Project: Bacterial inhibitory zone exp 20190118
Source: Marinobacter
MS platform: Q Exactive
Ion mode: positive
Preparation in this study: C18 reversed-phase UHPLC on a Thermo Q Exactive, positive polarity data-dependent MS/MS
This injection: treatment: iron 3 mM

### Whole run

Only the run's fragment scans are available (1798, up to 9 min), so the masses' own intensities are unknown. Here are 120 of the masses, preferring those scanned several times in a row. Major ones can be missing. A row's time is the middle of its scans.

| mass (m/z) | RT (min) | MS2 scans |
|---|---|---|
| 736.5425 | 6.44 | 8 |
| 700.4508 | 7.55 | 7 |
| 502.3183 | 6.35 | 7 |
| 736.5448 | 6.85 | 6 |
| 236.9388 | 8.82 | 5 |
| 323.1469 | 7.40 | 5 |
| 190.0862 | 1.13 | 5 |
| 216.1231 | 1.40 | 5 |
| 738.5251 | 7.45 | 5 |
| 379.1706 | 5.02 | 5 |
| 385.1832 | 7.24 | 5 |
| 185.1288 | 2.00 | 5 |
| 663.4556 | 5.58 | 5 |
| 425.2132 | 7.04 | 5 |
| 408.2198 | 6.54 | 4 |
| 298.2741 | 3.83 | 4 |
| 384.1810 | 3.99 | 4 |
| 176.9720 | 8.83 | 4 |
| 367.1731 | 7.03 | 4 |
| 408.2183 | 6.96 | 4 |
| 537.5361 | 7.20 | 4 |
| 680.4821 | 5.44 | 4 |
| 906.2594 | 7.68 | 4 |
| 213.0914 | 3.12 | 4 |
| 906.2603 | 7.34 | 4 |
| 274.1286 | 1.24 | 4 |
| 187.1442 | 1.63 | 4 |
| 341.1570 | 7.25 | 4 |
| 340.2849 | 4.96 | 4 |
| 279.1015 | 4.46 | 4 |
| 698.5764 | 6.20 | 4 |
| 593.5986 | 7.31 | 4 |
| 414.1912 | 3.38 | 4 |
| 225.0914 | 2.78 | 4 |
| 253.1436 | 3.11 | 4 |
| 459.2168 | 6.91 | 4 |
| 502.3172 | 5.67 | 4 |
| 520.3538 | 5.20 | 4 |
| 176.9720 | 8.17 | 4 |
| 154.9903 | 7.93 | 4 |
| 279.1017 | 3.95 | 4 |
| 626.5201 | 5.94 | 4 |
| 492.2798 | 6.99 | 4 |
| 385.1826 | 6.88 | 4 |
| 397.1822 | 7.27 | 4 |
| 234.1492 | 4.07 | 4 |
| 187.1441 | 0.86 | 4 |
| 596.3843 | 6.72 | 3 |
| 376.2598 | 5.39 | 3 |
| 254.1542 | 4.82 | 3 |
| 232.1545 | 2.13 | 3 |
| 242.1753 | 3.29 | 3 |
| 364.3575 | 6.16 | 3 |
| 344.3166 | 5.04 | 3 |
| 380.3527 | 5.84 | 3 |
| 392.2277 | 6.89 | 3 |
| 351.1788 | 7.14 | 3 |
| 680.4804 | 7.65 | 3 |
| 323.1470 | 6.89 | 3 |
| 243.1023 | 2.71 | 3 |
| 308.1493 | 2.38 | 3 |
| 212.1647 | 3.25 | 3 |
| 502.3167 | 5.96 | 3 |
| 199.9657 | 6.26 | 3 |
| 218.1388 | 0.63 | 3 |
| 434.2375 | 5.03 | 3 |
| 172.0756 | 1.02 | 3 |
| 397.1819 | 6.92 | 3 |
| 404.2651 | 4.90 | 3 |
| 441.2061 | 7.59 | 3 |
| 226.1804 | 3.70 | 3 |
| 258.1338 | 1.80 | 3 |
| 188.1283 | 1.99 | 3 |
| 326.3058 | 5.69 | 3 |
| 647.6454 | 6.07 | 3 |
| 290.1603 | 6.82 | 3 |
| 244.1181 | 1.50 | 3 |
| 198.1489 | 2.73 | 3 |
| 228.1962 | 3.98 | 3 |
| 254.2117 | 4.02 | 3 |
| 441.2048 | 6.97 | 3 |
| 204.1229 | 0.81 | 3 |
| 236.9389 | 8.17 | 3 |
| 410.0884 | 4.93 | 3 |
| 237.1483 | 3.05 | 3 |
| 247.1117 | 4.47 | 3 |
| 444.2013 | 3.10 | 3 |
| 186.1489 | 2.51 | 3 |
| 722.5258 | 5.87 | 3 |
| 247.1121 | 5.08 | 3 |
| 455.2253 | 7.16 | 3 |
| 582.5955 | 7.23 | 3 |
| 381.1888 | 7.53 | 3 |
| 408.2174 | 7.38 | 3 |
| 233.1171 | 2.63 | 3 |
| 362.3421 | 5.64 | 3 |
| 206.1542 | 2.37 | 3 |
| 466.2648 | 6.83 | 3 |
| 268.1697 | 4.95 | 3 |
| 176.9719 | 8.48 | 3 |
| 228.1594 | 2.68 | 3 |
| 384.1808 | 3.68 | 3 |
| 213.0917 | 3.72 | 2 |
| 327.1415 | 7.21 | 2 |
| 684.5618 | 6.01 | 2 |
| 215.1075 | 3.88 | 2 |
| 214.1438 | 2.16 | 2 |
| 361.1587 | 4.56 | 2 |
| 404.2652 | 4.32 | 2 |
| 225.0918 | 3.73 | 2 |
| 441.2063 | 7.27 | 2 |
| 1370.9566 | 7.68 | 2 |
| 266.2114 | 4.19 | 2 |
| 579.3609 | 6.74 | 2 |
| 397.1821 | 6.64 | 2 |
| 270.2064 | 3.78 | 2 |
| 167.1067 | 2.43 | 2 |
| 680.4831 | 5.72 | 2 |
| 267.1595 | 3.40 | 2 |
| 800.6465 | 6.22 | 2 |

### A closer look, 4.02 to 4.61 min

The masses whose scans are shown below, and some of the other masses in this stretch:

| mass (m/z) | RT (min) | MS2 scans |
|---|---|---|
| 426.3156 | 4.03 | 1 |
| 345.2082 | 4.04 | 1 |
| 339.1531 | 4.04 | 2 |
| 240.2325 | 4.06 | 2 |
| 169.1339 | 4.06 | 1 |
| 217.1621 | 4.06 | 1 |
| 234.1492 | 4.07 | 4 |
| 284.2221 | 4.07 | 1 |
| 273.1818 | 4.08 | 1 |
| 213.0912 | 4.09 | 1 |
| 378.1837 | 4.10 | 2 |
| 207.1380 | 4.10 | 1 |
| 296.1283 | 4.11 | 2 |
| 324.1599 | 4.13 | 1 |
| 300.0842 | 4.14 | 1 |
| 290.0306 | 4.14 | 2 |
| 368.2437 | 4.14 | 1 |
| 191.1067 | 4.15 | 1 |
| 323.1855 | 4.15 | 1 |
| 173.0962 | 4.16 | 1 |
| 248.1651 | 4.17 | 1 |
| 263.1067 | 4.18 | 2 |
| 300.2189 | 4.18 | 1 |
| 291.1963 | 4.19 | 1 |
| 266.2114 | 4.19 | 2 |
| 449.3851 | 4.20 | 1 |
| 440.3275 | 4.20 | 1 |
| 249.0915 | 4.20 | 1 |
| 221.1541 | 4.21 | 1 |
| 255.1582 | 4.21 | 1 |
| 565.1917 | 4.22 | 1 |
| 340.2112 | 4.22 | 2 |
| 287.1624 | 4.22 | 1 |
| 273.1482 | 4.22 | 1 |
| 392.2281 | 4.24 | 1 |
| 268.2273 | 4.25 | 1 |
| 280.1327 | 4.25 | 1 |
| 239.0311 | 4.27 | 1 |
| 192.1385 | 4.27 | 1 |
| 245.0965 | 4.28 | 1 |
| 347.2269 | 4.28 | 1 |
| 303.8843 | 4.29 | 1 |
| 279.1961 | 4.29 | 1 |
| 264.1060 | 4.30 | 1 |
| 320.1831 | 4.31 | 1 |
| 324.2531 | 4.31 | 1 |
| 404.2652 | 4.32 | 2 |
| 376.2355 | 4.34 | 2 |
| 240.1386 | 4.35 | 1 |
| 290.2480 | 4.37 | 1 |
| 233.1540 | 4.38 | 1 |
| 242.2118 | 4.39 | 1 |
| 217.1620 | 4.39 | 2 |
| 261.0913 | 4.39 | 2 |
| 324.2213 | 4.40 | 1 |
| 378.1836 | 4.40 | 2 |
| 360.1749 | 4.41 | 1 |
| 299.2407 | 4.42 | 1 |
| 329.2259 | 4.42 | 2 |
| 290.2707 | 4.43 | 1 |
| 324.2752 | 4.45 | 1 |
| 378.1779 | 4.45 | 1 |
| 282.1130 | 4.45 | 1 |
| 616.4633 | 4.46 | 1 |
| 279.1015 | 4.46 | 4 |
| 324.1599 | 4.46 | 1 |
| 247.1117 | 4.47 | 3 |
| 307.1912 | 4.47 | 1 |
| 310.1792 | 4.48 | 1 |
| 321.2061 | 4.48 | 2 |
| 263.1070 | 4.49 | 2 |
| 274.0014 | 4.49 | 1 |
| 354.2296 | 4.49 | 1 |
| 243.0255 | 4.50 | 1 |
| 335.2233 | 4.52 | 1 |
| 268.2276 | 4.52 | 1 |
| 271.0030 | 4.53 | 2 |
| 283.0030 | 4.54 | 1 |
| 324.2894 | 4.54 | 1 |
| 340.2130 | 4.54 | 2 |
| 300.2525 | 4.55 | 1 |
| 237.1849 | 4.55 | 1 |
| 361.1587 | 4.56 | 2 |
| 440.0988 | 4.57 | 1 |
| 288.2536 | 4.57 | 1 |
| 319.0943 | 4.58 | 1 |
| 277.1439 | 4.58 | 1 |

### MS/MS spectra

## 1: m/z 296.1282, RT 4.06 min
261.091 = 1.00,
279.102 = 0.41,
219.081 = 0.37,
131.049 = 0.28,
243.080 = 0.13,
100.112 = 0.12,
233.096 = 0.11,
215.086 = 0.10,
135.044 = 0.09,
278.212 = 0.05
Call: The ion is C18H18NO3+.
Peak assignments:
- 279.102: C18H15O3+ (NH3 lost)
- 261.091: C18H13O2+ (H2O + NH3 lost)
- 243.080: C18H11O+ (2 H2O + NH3 lost)
- 233.096: C17H13O+ (CH5NO2 lost)
- 219.081: C16H11O+ (C2H7NO2 lost)
- 215.086: C17H11+
- 135.044: C8H7O2+
- 131.049: C9H7O+

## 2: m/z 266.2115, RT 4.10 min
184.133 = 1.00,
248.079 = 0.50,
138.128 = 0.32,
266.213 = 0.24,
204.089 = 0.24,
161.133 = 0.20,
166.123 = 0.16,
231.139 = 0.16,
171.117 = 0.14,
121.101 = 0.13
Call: The ion is C16H28NO2+.
Peak assignments:
- 266.213: C16H28NO2+ (precursor)
- 184.133: C10H18NO2+ (C6H10 lost)
- 171.117: C13H15+
- 166.123: C10H16NO+
- 161.133: C12H17+
- 138.128: C9H16N+
- 121.101: C9H13+

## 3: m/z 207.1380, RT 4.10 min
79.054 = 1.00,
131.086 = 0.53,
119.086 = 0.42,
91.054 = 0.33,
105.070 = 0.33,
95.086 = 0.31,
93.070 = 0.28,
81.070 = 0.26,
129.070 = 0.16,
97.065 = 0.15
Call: The ion is C13H19O2+.
Peak assignments:
- 131.086: C10H11+ (C3H8O2 lost)
- 129.070: C10H9+
- 119.086: C9H11+ (C4H8O2 lost)
- 105.070: C8H9+
- 97.065: C6H9O+
- 95.086: C7H11+
- 93.070: C7H9+
- 91.054: C7H7+
- 81.070: C6H9+
- 79.054: C6H7+

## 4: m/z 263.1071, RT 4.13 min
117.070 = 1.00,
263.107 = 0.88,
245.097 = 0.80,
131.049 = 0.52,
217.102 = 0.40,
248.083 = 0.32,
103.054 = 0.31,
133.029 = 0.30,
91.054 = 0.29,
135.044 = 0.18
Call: The ion is C18H15O2+.
Peak assignments:
- 263.107: C18H15O2+ (precursor)
- 248.083: C17H12O2+•
- 245.097: C18H13O+ (H2O lost)
- 217.102: C17H13+ (CH2O2 lost)
- 135.044: C8H7O2+
- 133.029: C8H5O2+
- 131.049: C9H7O+
- 117.070: C9H9+
- 103.054: C8H7+
- 91.054: C7H7+

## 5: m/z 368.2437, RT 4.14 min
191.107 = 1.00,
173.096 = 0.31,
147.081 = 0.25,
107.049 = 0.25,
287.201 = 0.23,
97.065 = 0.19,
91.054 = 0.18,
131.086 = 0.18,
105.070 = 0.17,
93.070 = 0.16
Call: The ion is C20H34NO5+.
Peak assignments:
- 287.201: C19H27O2+
- 191.107: C12H15O2+
- 173.096: C12H13O+
- 147.081: C10H11O+
- 131.086: C10H11+
- 107.049: C7H7O+
- 105.070: C8H9+
- 97.065: C6H9O+
- 93.070: C7H9+
- 91.054: C7H7+

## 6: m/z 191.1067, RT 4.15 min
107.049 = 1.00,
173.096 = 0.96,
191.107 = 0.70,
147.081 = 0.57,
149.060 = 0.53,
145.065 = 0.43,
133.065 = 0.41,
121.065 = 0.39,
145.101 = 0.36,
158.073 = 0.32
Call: The ion is C12H15O2+.
Peak assignments:
- 191.107: C12H15O2+ (precursor)
- 173.096: C12H13O+ (H2O lost)
- 158.073: C11H10O+•
- 149.060: C9H9O2+ (C3H6 lost)
- 147.081: C10H11O+ (C2H4O lost)
- 145.101: C11H13+ (CH2O2 lost)
- 145.065: C10H9O+ (C2H6O lost)
- 133.065: C9H9O+ (C3H6O lost)
- 121.065: C8H9O+ (C4H6O lost)
- 107.049: C7H7O+ (C5H8O lost)

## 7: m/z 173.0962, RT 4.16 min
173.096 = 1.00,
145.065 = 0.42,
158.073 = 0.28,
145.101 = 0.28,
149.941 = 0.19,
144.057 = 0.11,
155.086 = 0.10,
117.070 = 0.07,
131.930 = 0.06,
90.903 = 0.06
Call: The ion is C12H13O+.
Peak assignments:
- 173.096: C12H13O+ (precursor)
- 158.073: C11H10O+•
- 155.086: C12H11+ (H2O lost)
- 145.101: C11H13+ (CO lost)
- 145.065: C10H9O+ (C2H4 lost)
- 144.057: C10H8O+•
- 117.070: C9H9+ (C3H4O lost)

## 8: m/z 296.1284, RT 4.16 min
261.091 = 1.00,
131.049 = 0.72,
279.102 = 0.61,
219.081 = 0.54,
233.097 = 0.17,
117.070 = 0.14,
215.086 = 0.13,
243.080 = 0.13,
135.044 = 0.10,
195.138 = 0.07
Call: The ion is C18H18NO3+.
Peak assignments:
- 279.102: C18H15O3+ (NH3 lost)
- 261.091: C18H13O2+ (H2O + NH3 lost)
- 243.080: C18H11O+ (2 H2O + NH3 lost)
- 233.097: C17H13O+ (CH5NO2 lost)
- 219.081: C16H11O+ (C2H7NO2 lost)
- 215.086: C17H11+
- 135.044: C8H7O2+
- 131.049: C9H7O+
- 117.070: C9H9+

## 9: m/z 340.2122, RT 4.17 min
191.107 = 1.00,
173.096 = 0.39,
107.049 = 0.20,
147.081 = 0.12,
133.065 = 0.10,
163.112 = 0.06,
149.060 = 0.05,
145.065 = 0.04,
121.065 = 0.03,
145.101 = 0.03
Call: The ion is C18H30NO5+.
Peak assignments:
- 191.107: C12H15O2+
- 173.096: C12H13O+
- 163.112: C11H15O+
- 149.060: C9H9O2+
- 147.081: C10H11O+
- 145.065: C10H9O+
- 133.065: C9H9O+
- 107.049: C7H7O+

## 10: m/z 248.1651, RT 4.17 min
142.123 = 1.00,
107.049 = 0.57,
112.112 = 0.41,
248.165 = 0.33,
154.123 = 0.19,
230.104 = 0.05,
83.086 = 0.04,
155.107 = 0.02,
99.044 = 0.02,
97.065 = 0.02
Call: Likely formula C15H21NO2 ([M+H]+, ion C15H22NO2+).
Peak assignments:
- 248.165: C15H22NO2+ (precursor)
- 154.123: C9H16NO+ (C6H6O lost)
- 142.123: C8H16NO+
- 112.112: C7H14N+
- 107.049: C7H7O+

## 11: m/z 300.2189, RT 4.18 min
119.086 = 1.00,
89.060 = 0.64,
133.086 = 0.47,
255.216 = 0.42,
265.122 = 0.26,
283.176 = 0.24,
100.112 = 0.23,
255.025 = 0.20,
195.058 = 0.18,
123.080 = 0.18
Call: By mass alone: 100.112 C6H14N+, 89.060 C4H9O2+.

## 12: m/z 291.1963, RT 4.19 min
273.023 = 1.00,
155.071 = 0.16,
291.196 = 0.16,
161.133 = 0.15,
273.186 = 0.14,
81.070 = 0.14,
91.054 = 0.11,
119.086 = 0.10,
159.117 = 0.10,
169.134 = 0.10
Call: Ion formula probably C18H27O3+.

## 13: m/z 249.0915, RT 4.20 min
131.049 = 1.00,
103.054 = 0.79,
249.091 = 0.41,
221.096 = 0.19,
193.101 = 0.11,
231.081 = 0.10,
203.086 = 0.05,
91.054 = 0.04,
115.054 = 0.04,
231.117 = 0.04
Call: The ion is C17H13O2+.
Peak assignments:
- 249.091: C17H13O2+ (precursor)
- 231.081: C17H11O+ (H2O lost)
- 221.096: C16H13O+ (CO lost)
- 203.086: C16H11+ (CH2O2 lost)
- 193.101: C15H13+ (C2O2 lost)
- 131.049: C9H7O+
- 115.054: C9H7+
- 103.054: C8H7+
- 91.054: C7H7+

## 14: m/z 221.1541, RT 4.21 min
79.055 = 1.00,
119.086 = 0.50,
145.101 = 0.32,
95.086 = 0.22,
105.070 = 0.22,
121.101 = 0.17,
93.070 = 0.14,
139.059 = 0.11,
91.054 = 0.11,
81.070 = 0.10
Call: The ion is C14H21O2+.
Peak assignments:
- 145.101: C11H13+ (C3H8O2 lost)
- 121.101: C9H13+
- 119.086: C9H11+
- 105.070: C8H9+
- 95.086: C7H11+
- 93.070: C7H9+
- 91.054: C7H7+
- 81.070: C6H9+
- 79.055: C6H7+

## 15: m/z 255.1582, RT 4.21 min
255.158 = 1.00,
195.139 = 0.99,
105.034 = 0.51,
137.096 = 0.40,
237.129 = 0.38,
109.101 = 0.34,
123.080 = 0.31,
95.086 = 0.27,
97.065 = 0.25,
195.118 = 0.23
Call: Likely formula C14H22O4 ([M+H]+, ion C14H23O4+). This scan alone may not settle the call.
Peak assignments:
- 255.158: C14H23O4+ (precursor)
- 195.139: C12H19O2+ (C2H4O2 lost)
- 137.096: C9H13O+
- 109.101: C8H13+
- 105.034: C7H5O+
- 97.065: C6H9O+
- 95.086: C7H11+

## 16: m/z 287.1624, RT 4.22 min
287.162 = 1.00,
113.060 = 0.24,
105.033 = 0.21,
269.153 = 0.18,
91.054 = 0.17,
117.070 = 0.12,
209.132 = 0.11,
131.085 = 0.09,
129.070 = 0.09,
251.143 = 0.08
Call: Losses from the precursor: H2O to 269.153. By mass alone: 131.085 C10H11+, 129.070 C10H9+, 117.070 C9H9+, 91.054 C7H7+. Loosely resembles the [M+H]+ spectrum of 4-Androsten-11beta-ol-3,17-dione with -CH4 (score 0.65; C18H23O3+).

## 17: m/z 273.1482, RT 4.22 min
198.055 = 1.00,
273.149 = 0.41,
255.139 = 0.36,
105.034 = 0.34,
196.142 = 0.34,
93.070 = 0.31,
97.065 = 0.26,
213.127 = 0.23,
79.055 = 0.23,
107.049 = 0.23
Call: Likely formula C17H20O3 ([M+H]+, ion C17H21O3+).
Peak assignments:
- 273.149: C17H21O3+ (precursor)
- 255.139: C17H19O2+ (H2O lost)
- 213.127: C15H17O+ (C2H4O2 lost)
- 107.049: C7H7O+
- 105.034: C7H5O+
- 97.065: C6H9O+
- 93.070: C7H9+
- 79.055: C6H7+

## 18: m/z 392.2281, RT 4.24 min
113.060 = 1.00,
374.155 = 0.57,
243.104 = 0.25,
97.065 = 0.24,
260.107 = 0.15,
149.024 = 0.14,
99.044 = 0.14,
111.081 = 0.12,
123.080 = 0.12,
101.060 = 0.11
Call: Ion formula probably C18H34NO8+.
Peak assignments:
- 149.024: C8H5O3+
- 113.060: C6H9O2+
- 111.081: C7H11O+
- 101.060: C5H9O2+
- 99.044: C5H7O2+
- 97.065: C6H9O+

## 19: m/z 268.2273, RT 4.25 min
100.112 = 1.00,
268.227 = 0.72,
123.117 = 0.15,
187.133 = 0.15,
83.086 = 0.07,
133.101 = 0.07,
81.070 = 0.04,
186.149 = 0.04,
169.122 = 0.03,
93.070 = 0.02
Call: The ion is C16H30NO2+.
Peak assignments:
- 268.227: C16H30NO2+ (precursor)
- 133.101: C10H13+
- 123.117: C9H15+
- 100.112: C6H14N+
- 83.086: C6H11+
- 81.070: C6H9+

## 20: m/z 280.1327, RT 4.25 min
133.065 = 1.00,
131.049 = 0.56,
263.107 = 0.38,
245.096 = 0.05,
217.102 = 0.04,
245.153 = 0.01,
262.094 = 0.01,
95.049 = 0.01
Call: Ion formula probably C18H18NO2+.
Peak assignments:
- 263.107: C18H15O2+ (NH3 lost)
- 245.096: C18H13O+ (H2O + NH3 lost)
- 133.065: C9H9O+
- 131.049: C9H7O+

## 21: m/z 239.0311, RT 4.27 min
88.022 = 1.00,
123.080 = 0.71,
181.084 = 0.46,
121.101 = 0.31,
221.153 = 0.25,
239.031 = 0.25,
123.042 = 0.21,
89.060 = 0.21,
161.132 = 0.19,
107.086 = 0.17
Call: By mass alone: 89.060 C4H9O2+.

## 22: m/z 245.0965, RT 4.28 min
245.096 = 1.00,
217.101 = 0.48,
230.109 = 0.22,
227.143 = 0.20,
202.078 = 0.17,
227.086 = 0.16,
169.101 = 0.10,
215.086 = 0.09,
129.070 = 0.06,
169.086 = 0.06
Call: Likely formula C18H12O ([M+H]+, ion C18H13O+).
Peak assignments:
- 245.096: C18H13O+ (precursor)
- 227.086: C18H11+ (H2O lost)
- 217.101: C17H13+ (CO lost)
- 215.086: C17H11+ (CH2O lost)
- 202.078: C16H10+•
- 129.070: C10H9+

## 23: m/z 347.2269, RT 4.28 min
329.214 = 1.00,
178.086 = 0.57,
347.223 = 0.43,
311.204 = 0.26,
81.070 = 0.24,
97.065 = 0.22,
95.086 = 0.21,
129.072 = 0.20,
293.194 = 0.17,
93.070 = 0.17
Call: By mass alone: 95.086 C7H11+, 93.070 C7H9+, 81.070 C6H9+.

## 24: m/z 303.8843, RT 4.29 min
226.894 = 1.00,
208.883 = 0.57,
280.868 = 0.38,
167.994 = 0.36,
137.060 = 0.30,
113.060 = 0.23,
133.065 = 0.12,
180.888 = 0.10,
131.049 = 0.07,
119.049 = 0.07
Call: Reads as inorganic or metal-containing ion.

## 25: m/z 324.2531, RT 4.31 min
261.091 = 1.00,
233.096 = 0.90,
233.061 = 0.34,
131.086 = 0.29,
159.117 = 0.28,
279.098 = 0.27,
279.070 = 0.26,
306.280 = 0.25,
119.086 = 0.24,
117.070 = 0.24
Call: Ion formula probably C19H34NO3+.
Peak assignments:
- 159.117: C12H15+
- 131.086: C10H11+
- 119.086: C9H11+
- 117.070: C9H9+

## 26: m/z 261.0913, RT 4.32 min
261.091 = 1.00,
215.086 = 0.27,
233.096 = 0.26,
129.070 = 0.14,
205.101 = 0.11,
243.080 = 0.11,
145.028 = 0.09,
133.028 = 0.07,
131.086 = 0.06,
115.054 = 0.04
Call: Ion formula probably C18H13O2+.
Peak assignments:
- 261.091: C18H13O2+ (precursor)
- 243.080: C18H11O+ (H2O lost)
- 233.096: C17H13O+ (CO lost)
- 215.086: C17H11+ (CH2O2 lost)
- 205.101: C16H13+ (C2O2 lost)
- 145.028: C9H5O2+
- 133.028: C8H5O2+
- 129.070: C10H9+
- 115.054: C9H7+

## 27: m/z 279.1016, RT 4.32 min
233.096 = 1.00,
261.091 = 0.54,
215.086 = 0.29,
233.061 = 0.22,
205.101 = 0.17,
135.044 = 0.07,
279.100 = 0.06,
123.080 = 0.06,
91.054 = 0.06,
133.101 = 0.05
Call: The ion is C18H15O3+.
Peak assignments:
- 279.100: C18H15O3+ (precursor)
- 261.091: C18H13O2+ (H2O lost)
- 233.096: C17H13O+ (CH2O2 lost)
- 215.086: C17H11+ (CH2O2 + H2O lost)
- 205.101: C16H13+ (C2H2O3 lost)
- 135.044: C8H7O2+
- 91.054: C7H7+

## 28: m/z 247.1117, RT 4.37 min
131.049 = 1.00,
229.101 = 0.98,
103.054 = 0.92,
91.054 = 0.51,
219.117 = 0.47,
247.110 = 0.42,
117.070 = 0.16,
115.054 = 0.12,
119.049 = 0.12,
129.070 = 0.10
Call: The ion is C18H15O+.
Peak assignments:
- 247.110: C18H15O+ (precursor)
- 229.101: C18H13+ (H2O lost)
- 219.117: C17H15+ (CO lost)
- 131.049: C9H7O+
- 129.070: C10H9+
- 119.049: C8H7O+
- 117.070: C9H9+
- 115.054: C9H7+
- 103.054: C8H7+
- 91.054: C7H7+

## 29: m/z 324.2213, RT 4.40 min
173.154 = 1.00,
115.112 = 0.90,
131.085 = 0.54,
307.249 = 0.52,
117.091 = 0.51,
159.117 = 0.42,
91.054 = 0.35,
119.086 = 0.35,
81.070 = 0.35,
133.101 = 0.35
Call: By mass alone: 159.117 C12H15+, 133.101 C10H13+, 131.085 C10H11+, 119.086 C9H11+, 91.054 C7H7+, 81.070 C6H9+.

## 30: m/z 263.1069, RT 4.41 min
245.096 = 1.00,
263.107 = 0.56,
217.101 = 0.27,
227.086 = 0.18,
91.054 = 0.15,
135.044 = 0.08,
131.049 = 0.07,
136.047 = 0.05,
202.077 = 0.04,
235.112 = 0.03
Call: Likely formula C18H14O2 ([M+H]+, ion C18H15O2+).
Peak assignments:
- 263.107: C18H15O2+ (precursor)
- 245.096: C18H13O+ (H2O lost)
- 227.086: C18H11+ (2 H2O lost)
- 217.101: C17H13+ (CH2O2 lost)
- 135.044: C8H7O2+
- 131.049: C9H7O+
- 91.054: C7H7+

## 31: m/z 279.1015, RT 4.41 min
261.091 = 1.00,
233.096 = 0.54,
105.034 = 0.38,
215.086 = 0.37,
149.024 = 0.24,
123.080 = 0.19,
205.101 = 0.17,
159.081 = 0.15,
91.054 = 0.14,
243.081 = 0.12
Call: The ion is C18H15O3+.
Peak assignments:
- 261.091: C18H13O2+ (H2O lost)
- 243.081: C18H11O+ (2 H2O lost)
- 233.096: C17H13O+ (CH2O2 lost)
- 215.086: C17H11+ (CH2O2 + H2O lost)
- 205.101: C16H13+ (C2H2O3 lost)
- 159.081: C11H11O+
- 149.024: C8H5O3+
- 105.034: C7H5O+
- 91.054: C7H7+

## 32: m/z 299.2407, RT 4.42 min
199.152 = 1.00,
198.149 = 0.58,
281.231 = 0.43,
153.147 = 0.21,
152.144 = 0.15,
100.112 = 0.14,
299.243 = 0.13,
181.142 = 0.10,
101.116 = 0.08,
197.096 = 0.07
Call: Losses from the precursor: H2O to 281.231. By mass alone: 100.112 C6H14N+.

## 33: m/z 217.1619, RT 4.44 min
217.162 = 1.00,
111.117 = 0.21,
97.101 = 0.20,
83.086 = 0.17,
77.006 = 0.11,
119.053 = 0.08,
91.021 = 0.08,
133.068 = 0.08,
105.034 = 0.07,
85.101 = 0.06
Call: Likely formula C12H24OS ([M+H]+, ion C12H25OS+).
Peak assignments:
- 217.162: C12H25OS+ (precursor)
- 133.068: C6H13OS+ (C6H12 lost)
- 119.053: C5H11OS+ (C7H14 lost)
- 111.117: C8H15+
- 97.101: C7H13+
- 91.021: C3H7OS+
- 85.101: C6H13+
- 83.086: C6H11+
- 77.006: C2H5OS+

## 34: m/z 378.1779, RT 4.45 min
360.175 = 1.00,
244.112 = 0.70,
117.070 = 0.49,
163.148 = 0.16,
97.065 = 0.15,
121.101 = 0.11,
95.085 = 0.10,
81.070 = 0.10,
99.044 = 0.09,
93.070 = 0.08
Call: By mass alone: 163.148 C12H19+, 121.101 C9H13+, 117.070 C9H9+, 99.044 C5H7O2+, 97.065 C6H9O+, 95.085 C7H11+, 93.070 C7H9+, 81.070 C6H9+.

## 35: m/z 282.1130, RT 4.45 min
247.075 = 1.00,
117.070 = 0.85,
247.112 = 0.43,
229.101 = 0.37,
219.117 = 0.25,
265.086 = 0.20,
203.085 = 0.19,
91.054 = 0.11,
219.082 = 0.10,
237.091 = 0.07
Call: Ion formula probably C17H16NO3+.
Peak assignments:
- 265.086: C17H13O3+ (NH3 lost)
- 247.075: C17H11O2+ (H2O + NH3 lost)
- 237.091: C16H13O2+ (CH3NO lost)
- 219.082: C16H11O+ (CH5NO2 lost)
- 203.085: C16H11+ (CH5NO3 lost)
- 117.070: C9H9+
- 91.054: C7H7+

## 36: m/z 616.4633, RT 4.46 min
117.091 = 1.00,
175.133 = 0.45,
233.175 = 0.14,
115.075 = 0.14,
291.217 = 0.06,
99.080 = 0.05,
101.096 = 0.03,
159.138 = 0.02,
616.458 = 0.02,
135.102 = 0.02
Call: PPG (10), CC(O)COC(C)COC(C)COC(C)COC(C)COC(C)COC(C)COC(C)COC(C)COC(C)CO or a close isomer (C30H62O11, [M+NH4]+). Class: Organooxygen compounds.
Ranked candidates for C30H62O11 [M+NH4]+:
- PPG (10), CC(O)COC(C)COC(C)COC(C)COC(C)COC(C)COC(C)COC(C)COC(C)COC(C)CO (0.48)
- CC(O)COC(C)COC(C)COC(C)COC(C)COCC(C)OCC(C)OCC(C)OCC(C)OCC(C)O (0.10)
- other (0.42)
Peak assignments:
- 616.458: C30H66NO11+ (precursor)
- 291.217: C15H31O5+
- 233.175: C12H25O4+
- 175.133: C9H19O3+
- 117.091: C6H13O2+
- 115.075: C6H11O2+
- 99.080: C6H11O+

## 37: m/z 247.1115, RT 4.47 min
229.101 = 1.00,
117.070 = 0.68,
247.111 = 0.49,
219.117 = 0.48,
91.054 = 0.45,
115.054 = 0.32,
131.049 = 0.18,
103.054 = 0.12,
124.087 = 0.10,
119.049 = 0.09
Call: The ion is C18H15O+.
Peak assignments:
- 247.111: C18H15O+ (precursor)
- 229.101: C18H13+ (H2O lost)
- 219.117: C17H15+ (CO lost)
- 131.049: C9H7O+
- 119.049: C8H7O+
- 117.070: C9H9+
- 115.054: C9H7+
- 103.054: C8H7+
- 91.054: C7H7+

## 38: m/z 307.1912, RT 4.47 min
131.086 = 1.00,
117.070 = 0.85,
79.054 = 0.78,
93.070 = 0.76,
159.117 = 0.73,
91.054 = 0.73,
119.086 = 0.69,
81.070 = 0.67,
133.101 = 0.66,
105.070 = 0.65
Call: Ion formula probably C18H27O4+.
Peak assignments:
- 159.117: C12H15+
- 133.101: C10H13+
- 131.086: C10H11+
- 119.086: C9H11+
- 117.070: C9H9+
- 105.070: C8H9+
- 93.070: C7H9+
- 91.054: C7H7+
- 81.070: C6H9+
- 79.054: C6H7+

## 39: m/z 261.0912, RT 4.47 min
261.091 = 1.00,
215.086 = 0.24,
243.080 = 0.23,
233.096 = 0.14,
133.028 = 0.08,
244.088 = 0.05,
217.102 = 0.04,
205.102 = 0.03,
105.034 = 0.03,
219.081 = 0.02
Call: Ion formula probably C18H13O2+.
Peak assignments:
- 261.091: C18H13O2+ (precursor)
- 244.088: C18H12O+•
- 243.080: C18H11O+ (H2O lost)
- 233.096: C17H13O+ (CO lost)
- 219.081: C16H11O+ (C2H2O lost)
- 217.102: C17H13+ (CO2 lost)
- 215.086: C17H11+ (CH2O2 lost)
- 205.102: C16H13+ (C2O2 lost)
- 133.028: C8H5O2+
- 105.034: C7H5O+

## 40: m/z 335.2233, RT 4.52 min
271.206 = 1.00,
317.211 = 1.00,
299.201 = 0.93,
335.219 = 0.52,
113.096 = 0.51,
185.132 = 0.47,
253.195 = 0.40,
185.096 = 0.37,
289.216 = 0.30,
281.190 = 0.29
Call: Formula candidates: C20H31O4+, score 0.84. Assuming C20H31O4+: fragment formulas: 317.211 C20H29O3+, 299.201 C20H27O2+, 289.216 C19H29O2+, 281.190 C20H25O+, 271.206 C19H27O+, 253.195 C19H25+, 185.132 C14H17+, 113.096 C7H13O+.

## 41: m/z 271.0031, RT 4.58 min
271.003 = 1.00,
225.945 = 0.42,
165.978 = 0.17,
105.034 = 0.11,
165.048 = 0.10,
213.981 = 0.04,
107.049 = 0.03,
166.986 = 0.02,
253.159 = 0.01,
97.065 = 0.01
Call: Ion formula probably C10H11N2OS3+.
Peak assignments:
- 271.003: C10H11N2OS3+ (precursor)
- 213.981: C8H8NS3+ (C2H3NO lost)
- 165.978: C7H4NS2+
- 165.048: C8H9N2S+
- 107.049: C7H7O+
- 105.034: C7H5O+

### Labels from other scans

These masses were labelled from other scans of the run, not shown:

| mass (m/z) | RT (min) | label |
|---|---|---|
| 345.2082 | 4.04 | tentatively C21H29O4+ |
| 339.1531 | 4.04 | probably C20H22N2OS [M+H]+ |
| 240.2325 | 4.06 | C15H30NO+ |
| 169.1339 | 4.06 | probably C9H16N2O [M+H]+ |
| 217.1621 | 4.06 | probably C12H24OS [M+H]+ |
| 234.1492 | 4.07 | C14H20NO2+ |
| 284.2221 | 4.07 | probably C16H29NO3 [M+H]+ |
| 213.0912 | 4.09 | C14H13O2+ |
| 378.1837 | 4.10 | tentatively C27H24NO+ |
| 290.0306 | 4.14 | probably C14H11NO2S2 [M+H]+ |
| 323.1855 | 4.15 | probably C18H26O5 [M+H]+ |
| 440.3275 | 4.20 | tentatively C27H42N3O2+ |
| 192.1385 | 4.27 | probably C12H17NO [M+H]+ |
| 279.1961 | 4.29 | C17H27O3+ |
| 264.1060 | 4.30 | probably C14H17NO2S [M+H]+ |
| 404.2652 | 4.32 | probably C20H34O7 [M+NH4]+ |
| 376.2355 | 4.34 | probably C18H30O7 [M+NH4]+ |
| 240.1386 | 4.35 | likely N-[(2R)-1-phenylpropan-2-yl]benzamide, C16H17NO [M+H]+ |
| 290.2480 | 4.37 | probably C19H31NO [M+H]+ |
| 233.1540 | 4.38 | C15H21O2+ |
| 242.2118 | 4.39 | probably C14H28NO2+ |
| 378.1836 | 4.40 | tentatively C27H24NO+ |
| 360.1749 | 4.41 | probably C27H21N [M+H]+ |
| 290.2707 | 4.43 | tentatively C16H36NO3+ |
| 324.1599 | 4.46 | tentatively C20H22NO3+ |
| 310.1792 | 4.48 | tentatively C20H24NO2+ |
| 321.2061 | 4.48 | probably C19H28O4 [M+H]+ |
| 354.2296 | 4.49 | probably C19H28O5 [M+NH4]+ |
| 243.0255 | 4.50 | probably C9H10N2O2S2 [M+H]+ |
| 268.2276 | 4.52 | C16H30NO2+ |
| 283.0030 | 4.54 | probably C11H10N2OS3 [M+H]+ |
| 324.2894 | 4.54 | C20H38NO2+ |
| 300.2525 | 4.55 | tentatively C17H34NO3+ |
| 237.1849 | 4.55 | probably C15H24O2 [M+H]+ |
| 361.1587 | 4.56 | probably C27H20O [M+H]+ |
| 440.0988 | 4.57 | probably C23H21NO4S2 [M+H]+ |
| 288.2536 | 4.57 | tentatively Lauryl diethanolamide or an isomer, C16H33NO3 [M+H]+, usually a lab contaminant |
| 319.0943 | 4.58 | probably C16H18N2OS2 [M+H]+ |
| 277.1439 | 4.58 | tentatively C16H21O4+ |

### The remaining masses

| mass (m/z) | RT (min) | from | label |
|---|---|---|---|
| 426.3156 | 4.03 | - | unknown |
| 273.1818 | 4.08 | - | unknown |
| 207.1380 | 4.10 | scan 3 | C13H19O2+ |
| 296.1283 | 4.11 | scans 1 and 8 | C18H18NO3+ |
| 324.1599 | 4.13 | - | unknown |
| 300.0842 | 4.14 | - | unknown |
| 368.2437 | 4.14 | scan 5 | C20H34NO5+ |
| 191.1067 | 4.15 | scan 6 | C12H15O2+ |
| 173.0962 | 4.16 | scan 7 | C12H13O+ |
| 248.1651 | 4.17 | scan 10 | probably C15H21NO2 [M+H]+ |
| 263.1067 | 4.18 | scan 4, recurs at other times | C18H15O2+ (perhaps background, or a peak's tail) |
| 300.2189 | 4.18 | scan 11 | unknown |
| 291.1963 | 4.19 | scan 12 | tentatively C18H27O3+ |
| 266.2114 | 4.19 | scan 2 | C16H28NO2+ |
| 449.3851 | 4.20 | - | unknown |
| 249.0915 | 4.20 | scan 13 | C17H13O2+ |
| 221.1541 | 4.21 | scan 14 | C14H21O2+ |
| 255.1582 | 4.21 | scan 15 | probably C14H22O4 [M+H]+ |
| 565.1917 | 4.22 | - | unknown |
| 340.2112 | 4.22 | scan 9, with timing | probably [M+NH4]+ of the molecule that gives 323.1855 (C18H26O5) |
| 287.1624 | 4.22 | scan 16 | unknown |
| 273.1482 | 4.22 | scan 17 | probably C17H20O3 [M+H]+ |
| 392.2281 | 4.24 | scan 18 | tentatively C18H34NO8+ |
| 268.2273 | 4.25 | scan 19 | C16H30NO2+ |
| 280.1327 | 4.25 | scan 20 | tentatively C18H18NO2+ |
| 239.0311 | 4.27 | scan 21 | unknown |
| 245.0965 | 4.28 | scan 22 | probably C18H12O [M+H]+ |
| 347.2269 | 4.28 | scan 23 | unknown |
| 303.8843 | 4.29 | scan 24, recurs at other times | probably an inorganic or metal-containing ion (perhaps background, or a peak's tail) |
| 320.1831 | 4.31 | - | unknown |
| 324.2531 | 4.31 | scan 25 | tentatively C19H34NO3+ |
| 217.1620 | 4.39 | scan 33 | probably C12H24OS [M+H]+ |
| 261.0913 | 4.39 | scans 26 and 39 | tentatively C18H13O2+ |
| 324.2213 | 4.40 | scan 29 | unknown |
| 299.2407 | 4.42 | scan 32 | unknown |
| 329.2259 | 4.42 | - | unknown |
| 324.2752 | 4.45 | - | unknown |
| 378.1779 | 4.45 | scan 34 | unknown |
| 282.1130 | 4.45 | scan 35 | tentatively C17H16NO3+ |
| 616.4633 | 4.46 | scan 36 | PPG (10) or an isomer, C30H62O11 [M+NH4]+, usually a lab contaminant |
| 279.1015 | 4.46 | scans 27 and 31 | C18H15O3+ |
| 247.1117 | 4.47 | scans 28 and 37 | C18H15O+ |
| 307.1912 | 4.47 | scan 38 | tentatively C18H27O4+ |
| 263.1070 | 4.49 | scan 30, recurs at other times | probably C18H14O2 [M+H]+ (perhaps background, or a peak's tail) |
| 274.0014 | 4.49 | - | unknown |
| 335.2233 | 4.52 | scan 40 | unknown |
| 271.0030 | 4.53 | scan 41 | tentatively C10H11N2OS3+ |
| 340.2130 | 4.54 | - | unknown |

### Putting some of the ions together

- At 4.15 min, 2 masses probably come from one molecule, C18H26O5: 323.1855 [M+H]+ and 340.2112 [M+NH4]+.